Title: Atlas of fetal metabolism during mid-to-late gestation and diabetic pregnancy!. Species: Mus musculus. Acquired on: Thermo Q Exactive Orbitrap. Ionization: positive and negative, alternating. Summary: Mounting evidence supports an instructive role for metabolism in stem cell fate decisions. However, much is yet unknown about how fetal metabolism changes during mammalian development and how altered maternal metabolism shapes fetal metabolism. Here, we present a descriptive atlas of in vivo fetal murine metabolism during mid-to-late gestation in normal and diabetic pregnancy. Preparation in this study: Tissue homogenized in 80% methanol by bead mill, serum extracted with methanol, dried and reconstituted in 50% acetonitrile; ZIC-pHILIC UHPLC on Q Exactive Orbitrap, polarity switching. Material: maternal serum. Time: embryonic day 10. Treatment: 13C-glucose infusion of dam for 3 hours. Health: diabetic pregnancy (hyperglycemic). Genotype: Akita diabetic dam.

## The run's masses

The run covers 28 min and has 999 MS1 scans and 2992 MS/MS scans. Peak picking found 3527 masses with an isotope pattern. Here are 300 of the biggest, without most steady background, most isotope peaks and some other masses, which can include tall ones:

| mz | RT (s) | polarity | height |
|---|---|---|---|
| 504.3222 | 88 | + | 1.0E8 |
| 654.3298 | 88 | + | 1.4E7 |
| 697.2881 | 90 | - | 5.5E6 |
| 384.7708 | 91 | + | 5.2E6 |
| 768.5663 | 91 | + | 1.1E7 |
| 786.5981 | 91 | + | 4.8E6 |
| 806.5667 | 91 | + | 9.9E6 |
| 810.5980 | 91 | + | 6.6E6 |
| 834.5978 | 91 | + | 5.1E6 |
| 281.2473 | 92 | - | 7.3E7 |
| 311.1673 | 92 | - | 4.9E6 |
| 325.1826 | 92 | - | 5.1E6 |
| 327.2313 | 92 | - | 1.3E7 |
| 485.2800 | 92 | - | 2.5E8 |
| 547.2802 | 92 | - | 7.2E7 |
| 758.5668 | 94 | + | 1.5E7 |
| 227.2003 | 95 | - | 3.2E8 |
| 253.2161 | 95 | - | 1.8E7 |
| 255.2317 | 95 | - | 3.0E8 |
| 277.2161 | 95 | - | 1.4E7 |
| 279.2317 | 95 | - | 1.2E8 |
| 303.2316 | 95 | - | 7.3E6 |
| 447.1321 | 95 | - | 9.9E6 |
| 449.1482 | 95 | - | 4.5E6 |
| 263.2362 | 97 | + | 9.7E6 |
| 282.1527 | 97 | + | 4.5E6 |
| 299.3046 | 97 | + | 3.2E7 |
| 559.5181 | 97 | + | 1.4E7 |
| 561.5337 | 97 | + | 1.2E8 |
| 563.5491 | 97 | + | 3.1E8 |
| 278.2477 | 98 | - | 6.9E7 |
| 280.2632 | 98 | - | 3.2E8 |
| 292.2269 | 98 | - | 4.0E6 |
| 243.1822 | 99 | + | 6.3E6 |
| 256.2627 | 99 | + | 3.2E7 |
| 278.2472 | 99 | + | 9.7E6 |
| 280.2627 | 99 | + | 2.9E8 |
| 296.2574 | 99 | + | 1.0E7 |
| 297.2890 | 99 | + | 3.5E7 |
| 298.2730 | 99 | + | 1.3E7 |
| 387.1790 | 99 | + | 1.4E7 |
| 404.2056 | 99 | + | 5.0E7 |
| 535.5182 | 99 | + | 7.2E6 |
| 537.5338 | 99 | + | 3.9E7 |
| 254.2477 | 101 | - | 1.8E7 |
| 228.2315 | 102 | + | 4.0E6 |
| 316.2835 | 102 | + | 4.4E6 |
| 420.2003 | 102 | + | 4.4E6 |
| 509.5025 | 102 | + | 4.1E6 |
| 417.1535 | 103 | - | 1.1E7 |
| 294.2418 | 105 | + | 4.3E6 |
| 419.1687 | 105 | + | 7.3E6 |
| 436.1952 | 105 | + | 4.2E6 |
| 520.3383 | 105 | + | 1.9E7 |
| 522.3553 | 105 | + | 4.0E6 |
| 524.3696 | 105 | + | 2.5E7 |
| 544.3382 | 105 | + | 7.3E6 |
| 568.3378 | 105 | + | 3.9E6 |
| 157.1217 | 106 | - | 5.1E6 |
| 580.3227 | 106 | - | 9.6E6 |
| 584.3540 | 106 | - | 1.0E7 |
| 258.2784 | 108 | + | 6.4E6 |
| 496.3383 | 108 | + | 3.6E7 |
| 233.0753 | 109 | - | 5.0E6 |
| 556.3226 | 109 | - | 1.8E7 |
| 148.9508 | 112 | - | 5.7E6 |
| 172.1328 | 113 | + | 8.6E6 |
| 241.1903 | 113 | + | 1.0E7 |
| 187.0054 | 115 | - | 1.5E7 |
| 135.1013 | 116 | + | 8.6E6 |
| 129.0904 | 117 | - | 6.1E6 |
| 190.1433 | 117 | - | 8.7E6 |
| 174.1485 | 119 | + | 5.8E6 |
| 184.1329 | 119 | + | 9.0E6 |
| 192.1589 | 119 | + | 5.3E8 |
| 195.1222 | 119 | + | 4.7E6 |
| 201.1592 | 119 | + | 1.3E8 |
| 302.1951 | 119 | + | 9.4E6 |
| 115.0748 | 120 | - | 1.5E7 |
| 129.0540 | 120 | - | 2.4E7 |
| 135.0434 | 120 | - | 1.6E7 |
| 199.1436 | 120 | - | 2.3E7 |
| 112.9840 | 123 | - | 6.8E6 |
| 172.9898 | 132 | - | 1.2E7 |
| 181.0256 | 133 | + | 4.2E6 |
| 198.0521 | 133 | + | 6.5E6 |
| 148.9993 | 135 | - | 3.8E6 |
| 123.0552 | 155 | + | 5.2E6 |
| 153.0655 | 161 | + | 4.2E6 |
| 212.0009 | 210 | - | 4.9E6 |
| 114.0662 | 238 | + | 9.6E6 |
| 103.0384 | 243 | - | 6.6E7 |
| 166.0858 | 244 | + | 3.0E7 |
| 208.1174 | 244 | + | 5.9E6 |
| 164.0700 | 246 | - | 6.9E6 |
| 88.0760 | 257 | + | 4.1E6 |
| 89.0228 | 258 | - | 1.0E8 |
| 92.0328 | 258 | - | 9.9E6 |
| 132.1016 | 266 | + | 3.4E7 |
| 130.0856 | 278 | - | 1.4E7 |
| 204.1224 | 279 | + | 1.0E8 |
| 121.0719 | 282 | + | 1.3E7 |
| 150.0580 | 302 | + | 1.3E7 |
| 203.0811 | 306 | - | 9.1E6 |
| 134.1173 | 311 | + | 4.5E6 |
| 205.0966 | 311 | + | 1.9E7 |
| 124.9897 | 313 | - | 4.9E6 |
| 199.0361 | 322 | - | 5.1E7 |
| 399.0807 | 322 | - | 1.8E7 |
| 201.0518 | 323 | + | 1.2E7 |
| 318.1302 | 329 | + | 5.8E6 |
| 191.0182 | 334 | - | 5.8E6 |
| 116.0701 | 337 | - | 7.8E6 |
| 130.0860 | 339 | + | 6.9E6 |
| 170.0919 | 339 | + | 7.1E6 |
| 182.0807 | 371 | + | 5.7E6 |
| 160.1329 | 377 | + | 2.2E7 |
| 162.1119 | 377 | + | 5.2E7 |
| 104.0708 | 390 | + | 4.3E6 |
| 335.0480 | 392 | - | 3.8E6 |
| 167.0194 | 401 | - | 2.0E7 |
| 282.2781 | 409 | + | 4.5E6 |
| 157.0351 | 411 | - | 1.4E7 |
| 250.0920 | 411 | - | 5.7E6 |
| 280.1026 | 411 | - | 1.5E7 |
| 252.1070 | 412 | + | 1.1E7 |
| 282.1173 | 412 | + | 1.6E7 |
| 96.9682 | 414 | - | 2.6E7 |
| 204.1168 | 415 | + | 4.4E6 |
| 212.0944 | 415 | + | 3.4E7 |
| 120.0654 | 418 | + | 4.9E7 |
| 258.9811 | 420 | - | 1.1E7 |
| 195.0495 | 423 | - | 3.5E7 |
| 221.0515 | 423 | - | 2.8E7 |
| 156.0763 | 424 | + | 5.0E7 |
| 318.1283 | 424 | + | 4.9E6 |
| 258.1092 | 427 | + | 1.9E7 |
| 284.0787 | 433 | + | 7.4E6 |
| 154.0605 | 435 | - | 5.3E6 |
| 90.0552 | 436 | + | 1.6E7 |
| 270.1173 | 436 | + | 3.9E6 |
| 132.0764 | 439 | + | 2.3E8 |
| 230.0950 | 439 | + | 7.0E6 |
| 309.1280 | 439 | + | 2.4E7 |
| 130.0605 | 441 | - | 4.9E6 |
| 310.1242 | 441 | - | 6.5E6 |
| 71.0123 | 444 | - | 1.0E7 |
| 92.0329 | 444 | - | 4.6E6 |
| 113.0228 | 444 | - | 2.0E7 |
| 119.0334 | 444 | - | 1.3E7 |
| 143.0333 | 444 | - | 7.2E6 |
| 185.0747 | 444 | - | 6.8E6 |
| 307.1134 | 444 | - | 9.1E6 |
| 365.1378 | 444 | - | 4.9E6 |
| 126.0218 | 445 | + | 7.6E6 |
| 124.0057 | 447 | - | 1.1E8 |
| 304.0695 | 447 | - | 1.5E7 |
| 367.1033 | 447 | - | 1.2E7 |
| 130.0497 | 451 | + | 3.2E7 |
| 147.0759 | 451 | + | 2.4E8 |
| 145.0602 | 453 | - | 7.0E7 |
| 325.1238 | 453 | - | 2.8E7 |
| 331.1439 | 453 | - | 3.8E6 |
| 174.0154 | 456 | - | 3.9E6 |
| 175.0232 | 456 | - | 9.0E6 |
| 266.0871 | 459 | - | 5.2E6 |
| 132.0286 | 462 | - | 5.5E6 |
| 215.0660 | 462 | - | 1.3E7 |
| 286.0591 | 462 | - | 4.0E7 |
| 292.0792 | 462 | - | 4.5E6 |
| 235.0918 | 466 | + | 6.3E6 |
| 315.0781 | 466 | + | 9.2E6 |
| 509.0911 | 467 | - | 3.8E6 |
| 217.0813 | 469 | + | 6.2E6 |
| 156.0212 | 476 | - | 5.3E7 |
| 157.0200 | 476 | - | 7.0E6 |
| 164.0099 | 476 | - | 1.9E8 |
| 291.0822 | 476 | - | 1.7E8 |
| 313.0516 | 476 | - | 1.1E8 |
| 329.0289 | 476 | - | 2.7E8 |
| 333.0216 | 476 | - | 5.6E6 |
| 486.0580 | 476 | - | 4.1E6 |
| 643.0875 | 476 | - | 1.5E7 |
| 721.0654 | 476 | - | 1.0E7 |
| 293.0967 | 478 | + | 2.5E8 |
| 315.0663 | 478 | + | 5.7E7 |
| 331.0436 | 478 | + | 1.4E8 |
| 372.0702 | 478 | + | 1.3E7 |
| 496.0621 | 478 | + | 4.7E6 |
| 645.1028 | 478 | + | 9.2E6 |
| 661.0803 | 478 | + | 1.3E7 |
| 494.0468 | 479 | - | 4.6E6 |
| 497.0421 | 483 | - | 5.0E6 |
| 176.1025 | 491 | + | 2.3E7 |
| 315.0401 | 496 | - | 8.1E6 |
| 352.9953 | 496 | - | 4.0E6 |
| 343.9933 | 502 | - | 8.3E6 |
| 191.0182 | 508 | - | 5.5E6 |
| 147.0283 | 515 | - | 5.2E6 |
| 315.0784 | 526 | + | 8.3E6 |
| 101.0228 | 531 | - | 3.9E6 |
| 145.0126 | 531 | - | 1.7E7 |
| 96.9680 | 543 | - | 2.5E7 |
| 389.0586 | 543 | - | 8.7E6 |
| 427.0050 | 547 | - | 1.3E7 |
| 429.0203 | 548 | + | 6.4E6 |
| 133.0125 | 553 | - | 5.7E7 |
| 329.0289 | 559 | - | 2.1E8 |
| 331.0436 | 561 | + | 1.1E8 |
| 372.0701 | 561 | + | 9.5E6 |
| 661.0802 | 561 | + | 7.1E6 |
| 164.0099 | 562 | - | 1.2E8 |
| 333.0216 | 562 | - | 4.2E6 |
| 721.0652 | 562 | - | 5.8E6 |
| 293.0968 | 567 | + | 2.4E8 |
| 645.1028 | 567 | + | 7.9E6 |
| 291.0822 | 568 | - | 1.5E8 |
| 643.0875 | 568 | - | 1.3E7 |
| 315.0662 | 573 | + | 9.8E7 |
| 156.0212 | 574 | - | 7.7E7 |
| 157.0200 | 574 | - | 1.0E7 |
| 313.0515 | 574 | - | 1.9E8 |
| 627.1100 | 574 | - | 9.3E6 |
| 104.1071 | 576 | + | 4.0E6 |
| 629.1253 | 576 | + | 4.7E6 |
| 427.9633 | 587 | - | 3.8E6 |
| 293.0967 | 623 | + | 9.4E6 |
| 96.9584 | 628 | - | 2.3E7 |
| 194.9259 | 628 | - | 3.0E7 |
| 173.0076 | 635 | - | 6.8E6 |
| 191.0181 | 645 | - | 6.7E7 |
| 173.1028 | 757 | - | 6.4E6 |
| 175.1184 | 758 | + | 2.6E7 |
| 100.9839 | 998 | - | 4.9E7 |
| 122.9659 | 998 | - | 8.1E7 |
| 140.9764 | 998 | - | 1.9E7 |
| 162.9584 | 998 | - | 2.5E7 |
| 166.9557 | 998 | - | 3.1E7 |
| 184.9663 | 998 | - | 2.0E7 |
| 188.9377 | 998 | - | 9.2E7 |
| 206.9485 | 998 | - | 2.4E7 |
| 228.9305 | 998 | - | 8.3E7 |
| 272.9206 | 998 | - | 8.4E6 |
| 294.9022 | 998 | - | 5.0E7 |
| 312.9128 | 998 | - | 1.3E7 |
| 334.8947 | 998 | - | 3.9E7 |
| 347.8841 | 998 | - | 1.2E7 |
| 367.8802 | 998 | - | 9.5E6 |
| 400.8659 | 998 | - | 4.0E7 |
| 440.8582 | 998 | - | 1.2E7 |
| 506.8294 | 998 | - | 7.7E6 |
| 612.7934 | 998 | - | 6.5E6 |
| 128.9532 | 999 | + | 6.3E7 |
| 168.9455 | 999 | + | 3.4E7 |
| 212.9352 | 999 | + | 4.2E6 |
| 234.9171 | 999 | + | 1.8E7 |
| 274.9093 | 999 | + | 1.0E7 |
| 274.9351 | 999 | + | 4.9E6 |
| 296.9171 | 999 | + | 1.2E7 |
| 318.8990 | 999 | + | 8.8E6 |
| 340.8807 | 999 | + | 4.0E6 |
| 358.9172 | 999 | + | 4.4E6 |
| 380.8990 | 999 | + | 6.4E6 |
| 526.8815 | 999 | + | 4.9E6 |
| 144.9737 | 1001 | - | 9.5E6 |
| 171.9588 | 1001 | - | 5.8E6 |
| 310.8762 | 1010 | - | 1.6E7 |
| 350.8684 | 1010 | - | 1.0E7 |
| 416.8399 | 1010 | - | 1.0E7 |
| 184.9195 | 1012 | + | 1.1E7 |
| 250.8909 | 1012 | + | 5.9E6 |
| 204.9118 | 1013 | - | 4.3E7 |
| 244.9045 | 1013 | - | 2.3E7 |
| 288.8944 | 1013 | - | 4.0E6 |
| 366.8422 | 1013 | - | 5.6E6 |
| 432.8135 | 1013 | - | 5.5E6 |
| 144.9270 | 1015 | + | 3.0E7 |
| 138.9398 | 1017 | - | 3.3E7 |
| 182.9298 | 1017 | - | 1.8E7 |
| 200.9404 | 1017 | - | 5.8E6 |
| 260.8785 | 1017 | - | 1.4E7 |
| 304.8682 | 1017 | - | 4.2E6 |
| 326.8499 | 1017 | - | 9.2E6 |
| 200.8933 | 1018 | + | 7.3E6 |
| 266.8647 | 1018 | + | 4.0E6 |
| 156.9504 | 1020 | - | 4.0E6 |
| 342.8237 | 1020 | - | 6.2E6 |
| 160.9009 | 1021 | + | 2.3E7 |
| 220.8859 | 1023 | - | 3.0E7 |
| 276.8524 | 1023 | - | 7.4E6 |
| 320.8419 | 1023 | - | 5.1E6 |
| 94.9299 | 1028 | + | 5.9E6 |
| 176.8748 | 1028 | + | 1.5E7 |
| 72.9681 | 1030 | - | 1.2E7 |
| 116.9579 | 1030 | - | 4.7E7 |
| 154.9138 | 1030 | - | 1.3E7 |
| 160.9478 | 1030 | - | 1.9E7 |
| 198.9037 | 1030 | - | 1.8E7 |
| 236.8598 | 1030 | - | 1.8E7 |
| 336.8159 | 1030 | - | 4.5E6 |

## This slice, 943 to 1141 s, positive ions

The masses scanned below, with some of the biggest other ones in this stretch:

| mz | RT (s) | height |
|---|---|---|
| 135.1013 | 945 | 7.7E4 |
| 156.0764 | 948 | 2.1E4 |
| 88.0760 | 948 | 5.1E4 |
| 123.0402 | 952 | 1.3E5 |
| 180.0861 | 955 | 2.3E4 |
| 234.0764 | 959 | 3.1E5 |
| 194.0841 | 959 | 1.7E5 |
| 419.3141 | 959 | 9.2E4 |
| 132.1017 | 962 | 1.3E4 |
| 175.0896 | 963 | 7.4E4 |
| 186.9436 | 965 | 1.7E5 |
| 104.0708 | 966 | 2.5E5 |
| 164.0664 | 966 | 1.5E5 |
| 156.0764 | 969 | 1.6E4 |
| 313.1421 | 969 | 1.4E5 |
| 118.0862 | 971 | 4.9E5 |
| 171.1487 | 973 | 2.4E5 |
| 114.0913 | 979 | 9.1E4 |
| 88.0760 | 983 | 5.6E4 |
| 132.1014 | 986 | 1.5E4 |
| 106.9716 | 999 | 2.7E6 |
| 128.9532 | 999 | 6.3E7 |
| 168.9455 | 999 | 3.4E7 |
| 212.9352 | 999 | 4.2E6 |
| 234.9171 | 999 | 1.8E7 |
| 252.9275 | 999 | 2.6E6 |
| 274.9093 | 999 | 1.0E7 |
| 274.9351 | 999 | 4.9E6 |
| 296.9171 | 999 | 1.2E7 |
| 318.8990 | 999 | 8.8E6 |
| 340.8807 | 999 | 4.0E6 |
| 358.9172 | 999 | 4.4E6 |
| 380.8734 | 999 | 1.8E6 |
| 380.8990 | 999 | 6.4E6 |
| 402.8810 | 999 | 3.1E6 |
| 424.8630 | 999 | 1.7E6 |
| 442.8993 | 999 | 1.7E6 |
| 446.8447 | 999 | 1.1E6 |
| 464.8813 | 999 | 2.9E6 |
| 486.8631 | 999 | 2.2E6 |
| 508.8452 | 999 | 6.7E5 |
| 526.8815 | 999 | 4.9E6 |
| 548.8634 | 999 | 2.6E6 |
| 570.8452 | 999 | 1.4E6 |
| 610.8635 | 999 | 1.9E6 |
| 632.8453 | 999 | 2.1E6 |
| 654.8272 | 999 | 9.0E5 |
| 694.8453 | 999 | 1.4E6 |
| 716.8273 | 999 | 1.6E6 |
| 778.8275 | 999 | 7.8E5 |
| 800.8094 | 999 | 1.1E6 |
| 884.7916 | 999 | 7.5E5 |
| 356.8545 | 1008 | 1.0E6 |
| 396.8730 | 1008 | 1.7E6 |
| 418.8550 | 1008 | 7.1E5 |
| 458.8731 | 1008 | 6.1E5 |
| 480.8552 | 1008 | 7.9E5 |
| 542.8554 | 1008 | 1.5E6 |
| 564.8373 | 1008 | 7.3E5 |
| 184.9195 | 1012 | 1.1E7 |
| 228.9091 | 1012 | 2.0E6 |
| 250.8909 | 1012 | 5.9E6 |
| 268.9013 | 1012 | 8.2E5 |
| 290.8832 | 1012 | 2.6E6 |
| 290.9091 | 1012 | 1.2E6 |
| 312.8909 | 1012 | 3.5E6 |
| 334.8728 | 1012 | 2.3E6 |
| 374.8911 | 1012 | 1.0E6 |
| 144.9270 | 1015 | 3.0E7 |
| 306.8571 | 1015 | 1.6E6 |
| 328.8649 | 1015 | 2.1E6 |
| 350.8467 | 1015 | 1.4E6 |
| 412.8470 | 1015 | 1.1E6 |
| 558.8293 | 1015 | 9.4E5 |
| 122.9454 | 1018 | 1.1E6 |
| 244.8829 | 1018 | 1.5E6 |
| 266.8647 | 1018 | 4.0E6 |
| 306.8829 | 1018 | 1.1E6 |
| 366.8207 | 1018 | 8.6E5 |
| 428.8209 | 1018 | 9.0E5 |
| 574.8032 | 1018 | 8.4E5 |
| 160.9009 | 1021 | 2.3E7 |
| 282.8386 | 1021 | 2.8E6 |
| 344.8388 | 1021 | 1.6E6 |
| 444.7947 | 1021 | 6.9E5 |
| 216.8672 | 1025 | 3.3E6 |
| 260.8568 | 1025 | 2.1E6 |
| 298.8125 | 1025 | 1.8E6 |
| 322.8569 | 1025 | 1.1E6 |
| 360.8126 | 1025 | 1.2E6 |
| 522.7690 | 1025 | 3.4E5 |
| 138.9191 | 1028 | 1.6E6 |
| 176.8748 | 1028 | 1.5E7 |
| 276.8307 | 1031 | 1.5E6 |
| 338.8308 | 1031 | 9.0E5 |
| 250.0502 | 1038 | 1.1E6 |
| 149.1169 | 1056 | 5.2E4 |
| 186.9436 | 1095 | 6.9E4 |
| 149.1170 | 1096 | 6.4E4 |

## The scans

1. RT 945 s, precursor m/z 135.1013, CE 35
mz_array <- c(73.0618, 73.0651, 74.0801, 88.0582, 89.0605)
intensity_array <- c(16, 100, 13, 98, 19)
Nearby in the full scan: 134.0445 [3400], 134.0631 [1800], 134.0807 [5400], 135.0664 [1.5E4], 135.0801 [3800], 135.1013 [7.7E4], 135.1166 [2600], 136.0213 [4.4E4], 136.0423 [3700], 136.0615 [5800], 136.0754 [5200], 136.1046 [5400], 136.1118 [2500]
Likely formula C6H14O3 ([M+H]+, ion C6H15O3+). Some main peaks are unassigned, so the spectrum may be mixed.

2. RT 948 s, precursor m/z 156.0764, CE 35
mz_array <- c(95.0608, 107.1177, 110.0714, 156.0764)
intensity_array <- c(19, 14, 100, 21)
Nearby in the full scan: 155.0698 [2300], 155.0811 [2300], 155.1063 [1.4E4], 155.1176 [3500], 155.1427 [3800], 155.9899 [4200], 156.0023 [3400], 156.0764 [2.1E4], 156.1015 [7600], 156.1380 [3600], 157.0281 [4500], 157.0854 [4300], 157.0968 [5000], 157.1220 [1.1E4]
Likely formula C6H9N3O2 ([M+H]+, ion C6H10N3O2+). (p = 0.72) The spectrum may be mixed.
Ranked candidates for C6H9N3O2 [M+H]+: histidine, NC(Cc1c[nH]cn1)C(=O)O (0.33); 3-Imidazolyl-alanine, NC(Cc1ncc[nH]1)C(=O)O (0.08); Cc1ncc(N)n1CC(=O)O (in silico) (0.04); other (0.55)
Annotated peaks: 95.0608 C5H7N2+ (CH3NO2 lost); 110.0714 C5H8N3+ (CH2O2 lost); 156.0764 precursor

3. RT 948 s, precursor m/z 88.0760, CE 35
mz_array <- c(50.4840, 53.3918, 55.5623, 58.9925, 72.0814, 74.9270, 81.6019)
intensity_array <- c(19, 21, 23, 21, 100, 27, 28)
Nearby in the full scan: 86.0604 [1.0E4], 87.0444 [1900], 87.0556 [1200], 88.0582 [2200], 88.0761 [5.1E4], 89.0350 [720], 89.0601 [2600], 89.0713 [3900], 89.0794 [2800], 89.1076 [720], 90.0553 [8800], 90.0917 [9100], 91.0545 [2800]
Composition C4H10NO+; not identified further. This scan alone may not settle the call. Some main peaks are unassigned, so the spectrum may be mixed.

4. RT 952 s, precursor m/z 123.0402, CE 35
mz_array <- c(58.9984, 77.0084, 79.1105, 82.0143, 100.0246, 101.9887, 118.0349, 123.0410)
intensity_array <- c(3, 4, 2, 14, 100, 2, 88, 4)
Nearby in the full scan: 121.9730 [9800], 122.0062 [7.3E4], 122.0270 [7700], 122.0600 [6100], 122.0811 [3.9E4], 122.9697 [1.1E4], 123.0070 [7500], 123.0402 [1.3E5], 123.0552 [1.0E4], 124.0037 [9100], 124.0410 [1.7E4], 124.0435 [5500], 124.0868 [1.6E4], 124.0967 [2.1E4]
Probably not a sample metabolite as such: magnesium adduct ion, MgC4H7N2O+. (p = 0.89)

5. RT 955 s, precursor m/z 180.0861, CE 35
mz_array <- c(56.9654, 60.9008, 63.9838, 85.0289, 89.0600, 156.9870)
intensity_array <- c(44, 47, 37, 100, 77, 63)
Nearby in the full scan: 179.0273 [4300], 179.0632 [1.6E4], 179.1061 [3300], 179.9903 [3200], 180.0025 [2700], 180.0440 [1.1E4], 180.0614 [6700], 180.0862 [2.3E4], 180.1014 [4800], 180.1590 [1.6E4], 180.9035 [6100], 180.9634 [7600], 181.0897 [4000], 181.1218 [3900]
Ion formula probably C6H14NO5+. The spectrum may be mixed.

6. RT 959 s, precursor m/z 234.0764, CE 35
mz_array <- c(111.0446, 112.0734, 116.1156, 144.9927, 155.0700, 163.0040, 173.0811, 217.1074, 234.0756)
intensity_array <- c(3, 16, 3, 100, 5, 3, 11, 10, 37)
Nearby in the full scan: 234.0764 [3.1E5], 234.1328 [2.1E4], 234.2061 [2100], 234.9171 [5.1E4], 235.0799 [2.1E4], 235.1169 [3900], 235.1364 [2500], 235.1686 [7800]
[M+Na]+ of C7H17NO4S; best candidate, uncertain: C[N+](C)(CCO)CCCS(=O)(=O)[O-]. (p = 0.59). Class: Organic sulfonic acids and derivatives.
Ranked candidates for C7H17NO4S [M+Na]+: C[N+](C)(CCO)CCCS(=O)(=O)[O-] (0.59); other (0.41)
Annotated peaks: 112.0734 C4H11NNaO+; 144.9927 C3H6NaO3S+ (C4H11NO lost); 234.0756 precursor

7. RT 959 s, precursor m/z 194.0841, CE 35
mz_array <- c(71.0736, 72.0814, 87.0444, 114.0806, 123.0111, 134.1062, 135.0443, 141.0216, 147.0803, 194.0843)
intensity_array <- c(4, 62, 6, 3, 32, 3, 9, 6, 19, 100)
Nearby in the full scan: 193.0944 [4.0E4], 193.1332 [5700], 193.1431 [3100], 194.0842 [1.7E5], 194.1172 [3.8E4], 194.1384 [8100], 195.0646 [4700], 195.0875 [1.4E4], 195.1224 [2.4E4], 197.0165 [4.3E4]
Ion formula probably C7H16NO3S+. (p = 0.77).
Annotated peaks: 72.0814 C4H10N+; 87.0444 C4H7O2+; 123.0111 C3H7O3S+ (C4H9N lost); 194.0843 precursor

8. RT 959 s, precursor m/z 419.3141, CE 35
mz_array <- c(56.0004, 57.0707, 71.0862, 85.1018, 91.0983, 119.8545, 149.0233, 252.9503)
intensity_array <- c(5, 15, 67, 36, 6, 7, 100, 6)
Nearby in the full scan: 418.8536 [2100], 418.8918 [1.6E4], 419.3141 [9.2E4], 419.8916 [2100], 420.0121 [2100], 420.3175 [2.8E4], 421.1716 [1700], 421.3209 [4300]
Likely formula C26H42O4 ([M+H]+, ion C26H43O4+). (p = 0.98).
Annotated peaks: 57.0707 C4H9+; 71.0862 C5H11+; 85.1018 C6H13+; 149.0233 C8H5O3+

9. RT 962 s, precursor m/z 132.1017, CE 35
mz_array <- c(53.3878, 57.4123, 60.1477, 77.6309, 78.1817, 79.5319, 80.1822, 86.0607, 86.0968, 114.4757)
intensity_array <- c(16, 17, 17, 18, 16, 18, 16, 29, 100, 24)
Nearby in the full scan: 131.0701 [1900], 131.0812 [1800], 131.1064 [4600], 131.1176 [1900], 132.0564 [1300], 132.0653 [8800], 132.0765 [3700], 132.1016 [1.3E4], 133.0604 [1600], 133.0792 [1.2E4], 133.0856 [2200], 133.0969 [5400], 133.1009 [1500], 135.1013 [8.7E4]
Likely formula C6H13NO2 ([M+H]+, ion C6H14NO2+). The spectrum may be mixed.

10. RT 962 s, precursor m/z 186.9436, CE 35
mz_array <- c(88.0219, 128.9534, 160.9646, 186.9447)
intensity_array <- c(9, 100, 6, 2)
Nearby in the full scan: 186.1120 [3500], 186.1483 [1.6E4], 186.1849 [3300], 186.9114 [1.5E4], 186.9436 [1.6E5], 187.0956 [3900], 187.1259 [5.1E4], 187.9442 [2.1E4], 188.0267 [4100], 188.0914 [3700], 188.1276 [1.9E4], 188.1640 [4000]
Likely inorganic or metal-containing ion. (p = 0.80)

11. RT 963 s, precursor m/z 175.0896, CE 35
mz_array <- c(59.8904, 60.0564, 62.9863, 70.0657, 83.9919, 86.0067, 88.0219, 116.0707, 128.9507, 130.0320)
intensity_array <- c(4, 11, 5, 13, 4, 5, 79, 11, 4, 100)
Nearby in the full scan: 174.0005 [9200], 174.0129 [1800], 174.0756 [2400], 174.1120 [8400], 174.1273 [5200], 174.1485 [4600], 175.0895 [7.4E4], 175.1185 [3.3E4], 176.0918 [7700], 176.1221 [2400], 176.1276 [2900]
[M+H]+ of C7H14N2OS; best candidate, uncertain: N,N-dimethylmorpholine-4-carbothioamide, CN(C)C(=S)N1CCOCC1. (p = 0.57).
Ranked candidates for C7H14N2OS [M+H]+: N,N-dimethylmorpholine-4-carbothioamide, CN(C)C(=S)N1CCOCC1 (0.57); other (0.43)
Annotated peaks: 70.0657 C4H8N+; 86.0067 C3H4NS+ (C4H11NO lost); 88.0219 C3H6NS+ (C4H9NO lost); 130.0320 C5H8NOS+ (C2H7N lost)

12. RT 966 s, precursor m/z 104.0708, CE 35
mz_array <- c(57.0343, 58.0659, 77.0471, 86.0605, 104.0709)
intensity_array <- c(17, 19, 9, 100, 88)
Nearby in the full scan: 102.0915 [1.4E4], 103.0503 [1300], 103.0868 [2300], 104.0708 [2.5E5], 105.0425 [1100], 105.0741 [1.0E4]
[M+H]+ of C4H9NO2; best candidate, uncertain: 3-aminoisobutanoic acid, CC(CN)C(=O)O. (p = 0.62).
Ranked candidates for C4H9NO2 [M+H]+: 3-aminoisobutanoic acid, CC(CN)C(=O)O (0.62); other (0.38)
Annotated peaks: 57.0343 C3H5O+ (CH5NO lost); 58.0659 C3H8N+ (CH2O2 lost); 86.0605 C4H8NO+ (H2O lost); 104.0709 precursor

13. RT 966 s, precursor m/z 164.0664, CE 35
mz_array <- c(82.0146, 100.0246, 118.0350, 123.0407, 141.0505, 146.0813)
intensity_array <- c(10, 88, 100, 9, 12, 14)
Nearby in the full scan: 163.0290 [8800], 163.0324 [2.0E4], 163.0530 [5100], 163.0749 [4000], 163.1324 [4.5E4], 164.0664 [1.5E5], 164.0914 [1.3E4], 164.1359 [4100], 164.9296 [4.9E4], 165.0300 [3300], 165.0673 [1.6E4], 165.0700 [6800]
Probably not a sample metabolite as such: magnesium adduct ion, MgC6H10N3O+. (p = 0.65)

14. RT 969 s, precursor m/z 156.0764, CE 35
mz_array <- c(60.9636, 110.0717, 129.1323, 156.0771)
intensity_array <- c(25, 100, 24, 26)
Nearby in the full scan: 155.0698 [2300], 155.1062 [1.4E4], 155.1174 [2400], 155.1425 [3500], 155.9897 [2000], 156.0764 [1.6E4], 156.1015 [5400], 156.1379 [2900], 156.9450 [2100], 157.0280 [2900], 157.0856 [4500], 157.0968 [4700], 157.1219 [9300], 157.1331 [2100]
Likely formula C6H9N3O2 ([M+H]+, ion C6H10N3O2+). (p = 0.77).
Ranked candidates for C6H9N3O2 [M+H]+: histidine, NC(Cc1c[nH]cn1)C(=O)O (0.34); Cc1ncc(N)n1CC(=O)O (in silico) (0.05); 3-(1-Pyrazolyl)-alanine, NC(Cn1cccn1)C(=O)O (0.04); other (0.57)
Annotated peaks: 110.0717 C5H8N3+ (CH2O2 lost); 156.0771 precursor

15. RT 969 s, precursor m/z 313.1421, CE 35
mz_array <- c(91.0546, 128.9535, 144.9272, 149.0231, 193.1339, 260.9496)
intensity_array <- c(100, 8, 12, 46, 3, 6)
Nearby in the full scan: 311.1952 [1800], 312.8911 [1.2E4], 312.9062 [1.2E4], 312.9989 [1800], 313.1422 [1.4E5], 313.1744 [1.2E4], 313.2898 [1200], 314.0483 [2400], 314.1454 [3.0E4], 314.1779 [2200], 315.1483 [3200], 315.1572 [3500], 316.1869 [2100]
[M+H]+ of C19H20O4; probably Benzyl butyl phthalate, CCCCOC(=O)c1ccccc1C(=O)OCc1ccccc1 or a near isomer. (p = 0.85). Class: Benzene and substituted derivatives.
Annotated peaks: 91.0546 C7H7+; 149.0231 C8H5O3+

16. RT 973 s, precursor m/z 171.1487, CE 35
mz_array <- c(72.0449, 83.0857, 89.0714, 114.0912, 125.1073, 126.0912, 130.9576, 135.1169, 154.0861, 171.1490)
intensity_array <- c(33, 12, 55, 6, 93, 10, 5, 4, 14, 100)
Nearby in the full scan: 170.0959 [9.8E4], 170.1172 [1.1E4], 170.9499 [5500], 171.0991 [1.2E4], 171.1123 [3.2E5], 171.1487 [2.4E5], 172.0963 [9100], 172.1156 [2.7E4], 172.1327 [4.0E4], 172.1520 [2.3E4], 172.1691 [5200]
Likely formula C9H18N2O ([M+H]+, ion C9H19N2O+). (p = 0.79) The spectrum may be mixed.
Annotated peaks: 72.0449 C3H6NO+ (C6H13N lost); 83.0857 C6H11+ (C3H8N2O lost); 89.0714 C3H9N2O+ (C6H10 lost); 114.0912 C6H12NO+ (C3H7N lost); 125.1073 C7H13N2+ (C2H6O lost); 126.0912 C7H12NO+ (C2H7N lost); 171.1490 precursor

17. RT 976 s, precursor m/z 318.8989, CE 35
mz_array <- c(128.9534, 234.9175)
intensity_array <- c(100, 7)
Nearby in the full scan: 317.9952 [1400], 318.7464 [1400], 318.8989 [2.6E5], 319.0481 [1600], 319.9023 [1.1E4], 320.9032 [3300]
Likely inorganic or metal-containing ion. (p = 0.80)

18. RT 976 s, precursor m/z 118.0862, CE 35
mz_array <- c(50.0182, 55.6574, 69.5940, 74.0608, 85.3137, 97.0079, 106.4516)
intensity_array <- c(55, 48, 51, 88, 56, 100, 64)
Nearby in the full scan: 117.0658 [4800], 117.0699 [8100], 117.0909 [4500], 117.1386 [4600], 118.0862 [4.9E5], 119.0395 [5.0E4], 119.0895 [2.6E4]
Ion formula probably C5H12NO2+. Some main peaks are unassigned, so the spectrum may be mixed.

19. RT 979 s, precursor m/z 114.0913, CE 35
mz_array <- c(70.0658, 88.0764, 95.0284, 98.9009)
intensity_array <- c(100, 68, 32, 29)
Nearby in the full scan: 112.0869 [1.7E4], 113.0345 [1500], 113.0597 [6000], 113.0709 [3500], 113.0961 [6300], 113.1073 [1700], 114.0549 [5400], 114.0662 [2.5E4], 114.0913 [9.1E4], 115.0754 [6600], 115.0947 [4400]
Likely formula C6H11NO ([M+H]+, ion C6H12NO+). (p = 0.77).
Ranked candidates for C6H11NO [M+H]+: 2,4,5-trimethyl-2,5-dihydro-1,3-oxazole, CC1=NC(C)OC1C (0.26); other (0.74)
Annotated peaks: 70.0658 C4H8N+ (C2H4O lost); 88.0764 C4H10NO+ (C2H2 lost)

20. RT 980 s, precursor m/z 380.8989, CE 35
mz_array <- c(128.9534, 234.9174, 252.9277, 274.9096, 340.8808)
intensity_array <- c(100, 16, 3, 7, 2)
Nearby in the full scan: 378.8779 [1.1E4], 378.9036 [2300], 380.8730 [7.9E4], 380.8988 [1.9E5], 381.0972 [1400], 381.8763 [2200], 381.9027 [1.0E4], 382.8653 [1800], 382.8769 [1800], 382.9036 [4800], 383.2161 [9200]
Likely inorganic or metal-containing ion. (p = 0.80)

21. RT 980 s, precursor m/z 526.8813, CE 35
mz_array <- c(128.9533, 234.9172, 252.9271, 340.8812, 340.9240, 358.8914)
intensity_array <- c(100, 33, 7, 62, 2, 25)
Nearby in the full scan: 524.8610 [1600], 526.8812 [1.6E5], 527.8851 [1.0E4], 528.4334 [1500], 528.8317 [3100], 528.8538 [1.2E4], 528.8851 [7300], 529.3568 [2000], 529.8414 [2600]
Likely inorganic or metal-containing ion. (p = 0.80)

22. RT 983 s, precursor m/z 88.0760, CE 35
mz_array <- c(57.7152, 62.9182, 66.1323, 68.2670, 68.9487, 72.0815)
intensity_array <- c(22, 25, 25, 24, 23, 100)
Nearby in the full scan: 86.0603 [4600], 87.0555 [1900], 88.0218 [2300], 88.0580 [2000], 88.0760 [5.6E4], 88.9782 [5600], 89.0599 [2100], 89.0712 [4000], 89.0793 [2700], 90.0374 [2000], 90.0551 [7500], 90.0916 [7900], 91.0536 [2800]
Ion formula probably C4H10NO+.

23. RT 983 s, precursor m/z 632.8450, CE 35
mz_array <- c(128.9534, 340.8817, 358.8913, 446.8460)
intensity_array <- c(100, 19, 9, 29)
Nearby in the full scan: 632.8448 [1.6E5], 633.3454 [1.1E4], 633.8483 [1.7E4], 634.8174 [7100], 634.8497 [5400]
Likely inorganic or metal-containing ion. (p = 0.80)

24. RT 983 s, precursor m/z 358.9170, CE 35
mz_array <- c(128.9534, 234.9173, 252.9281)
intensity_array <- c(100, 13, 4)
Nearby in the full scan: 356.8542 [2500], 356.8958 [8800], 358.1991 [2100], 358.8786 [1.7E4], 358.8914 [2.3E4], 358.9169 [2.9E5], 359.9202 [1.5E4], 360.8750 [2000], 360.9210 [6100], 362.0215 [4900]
Likely inorganic or metal-containing ion. (p = 0.80)

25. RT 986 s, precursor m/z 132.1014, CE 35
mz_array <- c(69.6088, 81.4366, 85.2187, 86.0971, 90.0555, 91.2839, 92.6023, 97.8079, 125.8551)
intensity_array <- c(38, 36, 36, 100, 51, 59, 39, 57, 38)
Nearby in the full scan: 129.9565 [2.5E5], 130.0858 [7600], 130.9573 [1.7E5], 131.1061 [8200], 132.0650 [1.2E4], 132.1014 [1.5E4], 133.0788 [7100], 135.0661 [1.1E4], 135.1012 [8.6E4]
Likely formula C6H13NO2 ([M+H]+, ion C6H14NO2+). Some main peaks are unassigned, so the spectrum may be mixed.

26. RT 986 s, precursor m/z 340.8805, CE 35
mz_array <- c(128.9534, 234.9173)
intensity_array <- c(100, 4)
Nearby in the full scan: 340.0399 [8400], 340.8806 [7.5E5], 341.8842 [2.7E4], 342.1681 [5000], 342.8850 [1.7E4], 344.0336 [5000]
Likely inorganic or metal-containing ion. This scan alone may not settle the call. (p = 0.78)

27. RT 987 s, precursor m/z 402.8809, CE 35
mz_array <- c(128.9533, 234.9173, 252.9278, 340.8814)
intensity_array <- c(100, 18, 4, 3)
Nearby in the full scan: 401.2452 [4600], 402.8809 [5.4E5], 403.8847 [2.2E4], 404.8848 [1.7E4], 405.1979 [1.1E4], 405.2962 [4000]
Likely inorganic or metal-containing ion. (p = 0.80)

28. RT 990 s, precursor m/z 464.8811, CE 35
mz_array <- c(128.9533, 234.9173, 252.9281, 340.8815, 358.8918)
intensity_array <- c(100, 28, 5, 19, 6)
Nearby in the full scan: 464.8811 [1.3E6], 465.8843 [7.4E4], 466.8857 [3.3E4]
Likely inorganic or metal-containing ion. (p = 0.80)

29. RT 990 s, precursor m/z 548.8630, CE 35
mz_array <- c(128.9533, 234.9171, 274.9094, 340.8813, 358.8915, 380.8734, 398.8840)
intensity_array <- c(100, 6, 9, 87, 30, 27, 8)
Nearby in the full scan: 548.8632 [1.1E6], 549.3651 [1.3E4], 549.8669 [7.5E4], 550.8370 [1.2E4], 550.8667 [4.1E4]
Likely inorganic or metal-containing ion. (p = 0.80)

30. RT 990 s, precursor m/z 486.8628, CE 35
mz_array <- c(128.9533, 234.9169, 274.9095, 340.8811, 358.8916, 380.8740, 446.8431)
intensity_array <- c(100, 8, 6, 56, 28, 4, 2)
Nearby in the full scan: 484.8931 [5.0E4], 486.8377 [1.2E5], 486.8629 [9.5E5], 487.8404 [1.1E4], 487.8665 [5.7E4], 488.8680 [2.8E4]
Likely inorganic or metal-containing ion. (p = 0.80)

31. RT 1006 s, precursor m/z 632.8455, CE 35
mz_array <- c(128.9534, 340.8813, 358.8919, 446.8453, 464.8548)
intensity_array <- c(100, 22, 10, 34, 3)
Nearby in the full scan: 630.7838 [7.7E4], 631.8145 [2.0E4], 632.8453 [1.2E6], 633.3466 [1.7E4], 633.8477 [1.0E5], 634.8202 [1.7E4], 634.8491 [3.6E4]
Likely inorganic or metal-containing ion. (p = 0.80)

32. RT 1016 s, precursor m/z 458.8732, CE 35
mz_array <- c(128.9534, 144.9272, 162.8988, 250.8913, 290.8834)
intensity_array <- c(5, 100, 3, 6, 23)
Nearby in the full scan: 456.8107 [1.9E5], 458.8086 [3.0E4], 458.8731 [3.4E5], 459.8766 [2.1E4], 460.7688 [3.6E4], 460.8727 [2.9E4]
Likely inorganic or metal-containing ion. (p = 0.80)

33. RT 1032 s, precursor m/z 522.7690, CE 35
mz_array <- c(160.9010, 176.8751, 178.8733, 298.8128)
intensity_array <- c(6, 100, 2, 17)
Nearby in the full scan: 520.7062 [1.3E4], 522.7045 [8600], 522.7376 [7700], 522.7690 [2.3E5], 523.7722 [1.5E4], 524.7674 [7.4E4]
Likely inorganic or metal-containing ion. (p = 0.80)

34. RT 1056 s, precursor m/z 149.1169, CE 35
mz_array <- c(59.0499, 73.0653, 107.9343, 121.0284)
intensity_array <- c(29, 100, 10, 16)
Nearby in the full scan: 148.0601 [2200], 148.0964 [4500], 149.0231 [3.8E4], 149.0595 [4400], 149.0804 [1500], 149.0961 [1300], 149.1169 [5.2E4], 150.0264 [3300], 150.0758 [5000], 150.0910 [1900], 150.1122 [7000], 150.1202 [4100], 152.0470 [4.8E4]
Likely formula C7H16O3 ([M+H]+, ion C7H17O3+). (p = 0.98).
Ranked candidates for C7H16O3 [M+H]+: 1-(1-methoxypropan-2-yloxy)propan-2-ol, COCC(C)OCC(C)O (0.21); 2-(2-methoxypropoxy)propan-1-ol, COC(C)COC(C)CO (0.03); other (0.76)
Annotated peaks: 59.0499 C3H7O+ (C4H10O2 lost); 73.0653 C4H9O+ (C3H8O2 lost)

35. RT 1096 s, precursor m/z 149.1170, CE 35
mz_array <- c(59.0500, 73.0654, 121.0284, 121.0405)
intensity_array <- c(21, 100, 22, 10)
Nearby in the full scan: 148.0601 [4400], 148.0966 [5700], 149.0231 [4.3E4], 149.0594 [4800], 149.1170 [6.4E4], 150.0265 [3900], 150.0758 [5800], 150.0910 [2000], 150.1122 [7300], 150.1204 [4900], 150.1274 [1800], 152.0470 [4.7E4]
Likely formula C7H16O3 ([M+H]+, ion C7H17O3+). (p = 0.98). Class: Organooxygen compounds.
Ranked candidates for C7H16O3 [M+H]+: 1-(1-methoxypropan-2-yloxy)propan-2-ol, COCC(C)OCC(C)O (0.21); 2-(2-methoxypropoxy)propan-1-ol, COC(C)COC(C)CO (0.03); other (0.76)
Annotated peaks: 59.0500 C3H7O+ (C4H10O2 lost); 73.0654 C4H9O+ (C3H8O2 lost)

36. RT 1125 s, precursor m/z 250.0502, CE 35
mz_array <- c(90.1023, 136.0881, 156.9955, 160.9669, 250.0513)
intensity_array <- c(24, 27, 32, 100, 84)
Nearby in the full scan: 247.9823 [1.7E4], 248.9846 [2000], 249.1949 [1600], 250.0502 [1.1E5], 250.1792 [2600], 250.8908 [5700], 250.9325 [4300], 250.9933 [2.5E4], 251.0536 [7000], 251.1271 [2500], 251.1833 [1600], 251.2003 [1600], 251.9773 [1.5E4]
Composition C7H17KNO4S+; not identified further. Another ion of the same compound would help confirm this. (p = 0.95).
Annotated peaks: 160.9669 C3H6KO3S+ (C4H11NO lost); 250.0513 precursor

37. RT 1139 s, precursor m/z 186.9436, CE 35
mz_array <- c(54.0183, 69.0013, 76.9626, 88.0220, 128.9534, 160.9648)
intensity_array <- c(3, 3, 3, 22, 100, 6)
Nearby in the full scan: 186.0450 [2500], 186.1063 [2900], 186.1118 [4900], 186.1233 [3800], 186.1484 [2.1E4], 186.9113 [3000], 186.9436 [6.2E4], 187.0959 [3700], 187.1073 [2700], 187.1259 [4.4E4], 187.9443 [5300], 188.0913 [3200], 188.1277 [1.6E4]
Likely inorganic or metal-containing ion. (p = 0.80)

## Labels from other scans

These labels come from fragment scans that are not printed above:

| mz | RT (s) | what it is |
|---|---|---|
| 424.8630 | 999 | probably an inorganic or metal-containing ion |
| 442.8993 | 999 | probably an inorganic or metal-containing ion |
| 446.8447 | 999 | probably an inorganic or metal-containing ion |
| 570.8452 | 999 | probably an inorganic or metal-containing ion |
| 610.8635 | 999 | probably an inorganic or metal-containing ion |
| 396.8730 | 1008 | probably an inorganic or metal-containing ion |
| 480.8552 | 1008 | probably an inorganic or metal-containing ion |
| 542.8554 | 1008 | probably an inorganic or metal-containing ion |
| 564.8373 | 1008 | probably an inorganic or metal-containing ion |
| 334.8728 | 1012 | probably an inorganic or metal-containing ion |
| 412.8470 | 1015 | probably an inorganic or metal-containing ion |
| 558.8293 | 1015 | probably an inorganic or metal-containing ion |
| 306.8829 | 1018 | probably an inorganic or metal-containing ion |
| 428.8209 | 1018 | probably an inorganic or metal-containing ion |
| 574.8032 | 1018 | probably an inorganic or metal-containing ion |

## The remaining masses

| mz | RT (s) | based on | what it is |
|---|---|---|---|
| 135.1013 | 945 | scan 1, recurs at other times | probably C6H14O3 [M+H]+ (the spectrum may be mixed) (perhaps background, or a peak's tail) |
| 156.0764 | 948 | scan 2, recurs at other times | probably C6H9N3O2 [M+H]+ (the spectrum may be mixed) (perhaps background, or a peak's tail) |
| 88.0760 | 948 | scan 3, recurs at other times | probably C4H10NO+ (the spectrum may be mixed) (perhaps background, or a peak's tail) |
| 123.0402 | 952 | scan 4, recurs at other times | probably a magnesium adduct ion (perhaps background, or a peak's tail) |
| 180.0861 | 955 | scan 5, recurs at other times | tentatively C6H14NO5+ (the spectrum may be mixed) (perhaps background, or a peak's tail) |
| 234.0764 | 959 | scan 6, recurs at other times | tentatively C[N+](C)(CCO)CCCS(=O)(=O)[O-], C7H17NO4S [M+Na]+, usually a lab contaminant (perhaps background, or a peak's tail) |
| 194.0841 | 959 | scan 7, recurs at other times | tentatively C7H16NO3S+ (perhaps background, or a peak's tail) |
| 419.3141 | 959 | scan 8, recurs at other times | probably C26H42O4 [M+H]+ (perhaps background, or a peak's tail) |
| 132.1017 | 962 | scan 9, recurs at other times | probably C6H13NO2 [M+H]+ (the spectrum may be mixed) (perhaps background, or a peak's tail) |
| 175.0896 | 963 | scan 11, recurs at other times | tentatively N,N-dimethylmorpholine-4-carbothioamide, C7H14N2OS [M+H]+ (perhaps background, or a peak's tail) |
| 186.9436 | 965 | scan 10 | probably an inorganic or metal-containing ion |
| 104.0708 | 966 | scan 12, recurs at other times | tentatively 3-aminoisobutanoic acid, C4H9NO2 [M+H]+ (perhaps background, or a peak's tail) |
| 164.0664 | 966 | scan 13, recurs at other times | probably a magnesium adduct ion (perhaps background, or a peak's tail) |
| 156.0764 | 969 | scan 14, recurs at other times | probably C6H9N3O2 [M+H]+ (perhaps background, or a peak's tail) |
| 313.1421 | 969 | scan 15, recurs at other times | likely Benzyl butyl phthalate or an isomer, C19H20O4 [M+H]+, usually a lab contaminant (perhaps background, or a peak's tail) |
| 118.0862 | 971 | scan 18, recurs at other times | tentatively C5H12NO2+ (the spectrum may be mixed) (perhaps background, or a peak's tail) |
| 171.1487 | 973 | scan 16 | probably C9H18N2O [M+H]+ (the spectrum may be mixed) |
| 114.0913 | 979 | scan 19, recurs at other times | probably C6H11NO [M+H]+ (perhaps background, or a peak's tail) |
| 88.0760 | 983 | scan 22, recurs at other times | tentatively C4H10NO+ (perhaps background, or a peak's tail) |
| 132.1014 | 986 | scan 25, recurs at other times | probably C6H13NO2 [M+H]+ (the spectrum may be mixed) (perhaps background, or a peak's tail) |
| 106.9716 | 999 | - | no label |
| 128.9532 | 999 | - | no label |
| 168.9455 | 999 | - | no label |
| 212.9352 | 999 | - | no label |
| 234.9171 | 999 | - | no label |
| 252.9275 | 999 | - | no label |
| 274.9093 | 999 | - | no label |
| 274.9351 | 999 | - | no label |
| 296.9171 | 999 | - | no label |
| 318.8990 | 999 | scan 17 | probably an inorganic or metal-containing ion |
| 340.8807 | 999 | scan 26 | probably an inorganic or metal-containing ion |
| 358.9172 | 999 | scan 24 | probably an inorganic or metal-containing ion |
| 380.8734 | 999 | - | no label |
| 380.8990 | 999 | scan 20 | probably an inorganic or metal-containing ion |
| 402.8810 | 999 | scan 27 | probably an inorganic or metal-containing ion |
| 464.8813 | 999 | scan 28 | probably an inorganic or metal-containing ion |
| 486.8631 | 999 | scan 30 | probably an inorganic or metal-containing ion |
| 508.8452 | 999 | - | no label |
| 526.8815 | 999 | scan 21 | probably an inorganic or metal-containing ion |
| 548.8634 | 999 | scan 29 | probably an inorganic or metal-containing ion |
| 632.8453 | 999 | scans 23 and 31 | probably an inorganic or metal-containing ion |
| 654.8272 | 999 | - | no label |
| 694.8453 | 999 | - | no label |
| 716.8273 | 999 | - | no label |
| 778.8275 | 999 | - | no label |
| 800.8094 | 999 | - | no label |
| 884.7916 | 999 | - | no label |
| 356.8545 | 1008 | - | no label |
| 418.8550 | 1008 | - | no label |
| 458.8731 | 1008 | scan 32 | probably an inorganic or metal-containing ion |
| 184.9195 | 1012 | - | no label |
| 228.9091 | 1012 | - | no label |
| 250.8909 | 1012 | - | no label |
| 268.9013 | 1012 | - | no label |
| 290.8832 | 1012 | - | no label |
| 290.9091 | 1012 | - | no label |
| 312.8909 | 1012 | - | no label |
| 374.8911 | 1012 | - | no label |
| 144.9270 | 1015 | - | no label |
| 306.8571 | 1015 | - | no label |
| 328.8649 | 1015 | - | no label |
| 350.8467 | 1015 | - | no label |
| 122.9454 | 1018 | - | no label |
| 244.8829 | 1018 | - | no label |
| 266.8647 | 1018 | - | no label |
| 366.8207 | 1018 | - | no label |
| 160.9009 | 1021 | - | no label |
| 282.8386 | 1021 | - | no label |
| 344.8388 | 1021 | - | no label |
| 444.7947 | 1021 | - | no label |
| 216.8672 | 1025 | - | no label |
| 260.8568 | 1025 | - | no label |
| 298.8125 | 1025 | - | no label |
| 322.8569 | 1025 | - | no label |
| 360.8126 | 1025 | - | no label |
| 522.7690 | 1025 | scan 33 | probably an inorganic or metal-containing ion |
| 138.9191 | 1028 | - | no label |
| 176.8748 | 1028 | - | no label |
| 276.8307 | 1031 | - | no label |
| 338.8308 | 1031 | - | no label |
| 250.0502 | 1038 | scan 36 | probably C7H17KNO4S+ |
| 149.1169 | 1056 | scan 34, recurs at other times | probably C7H16O3 [M+H]+ (perhaps background, or a peak's tail) |
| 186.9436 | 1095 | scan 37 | probably an inorganic or metal-containing ion |
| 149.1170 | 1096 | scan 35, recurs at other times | probably C7H16O3 [M+H]+ (perhaps background, or a peak's tail) |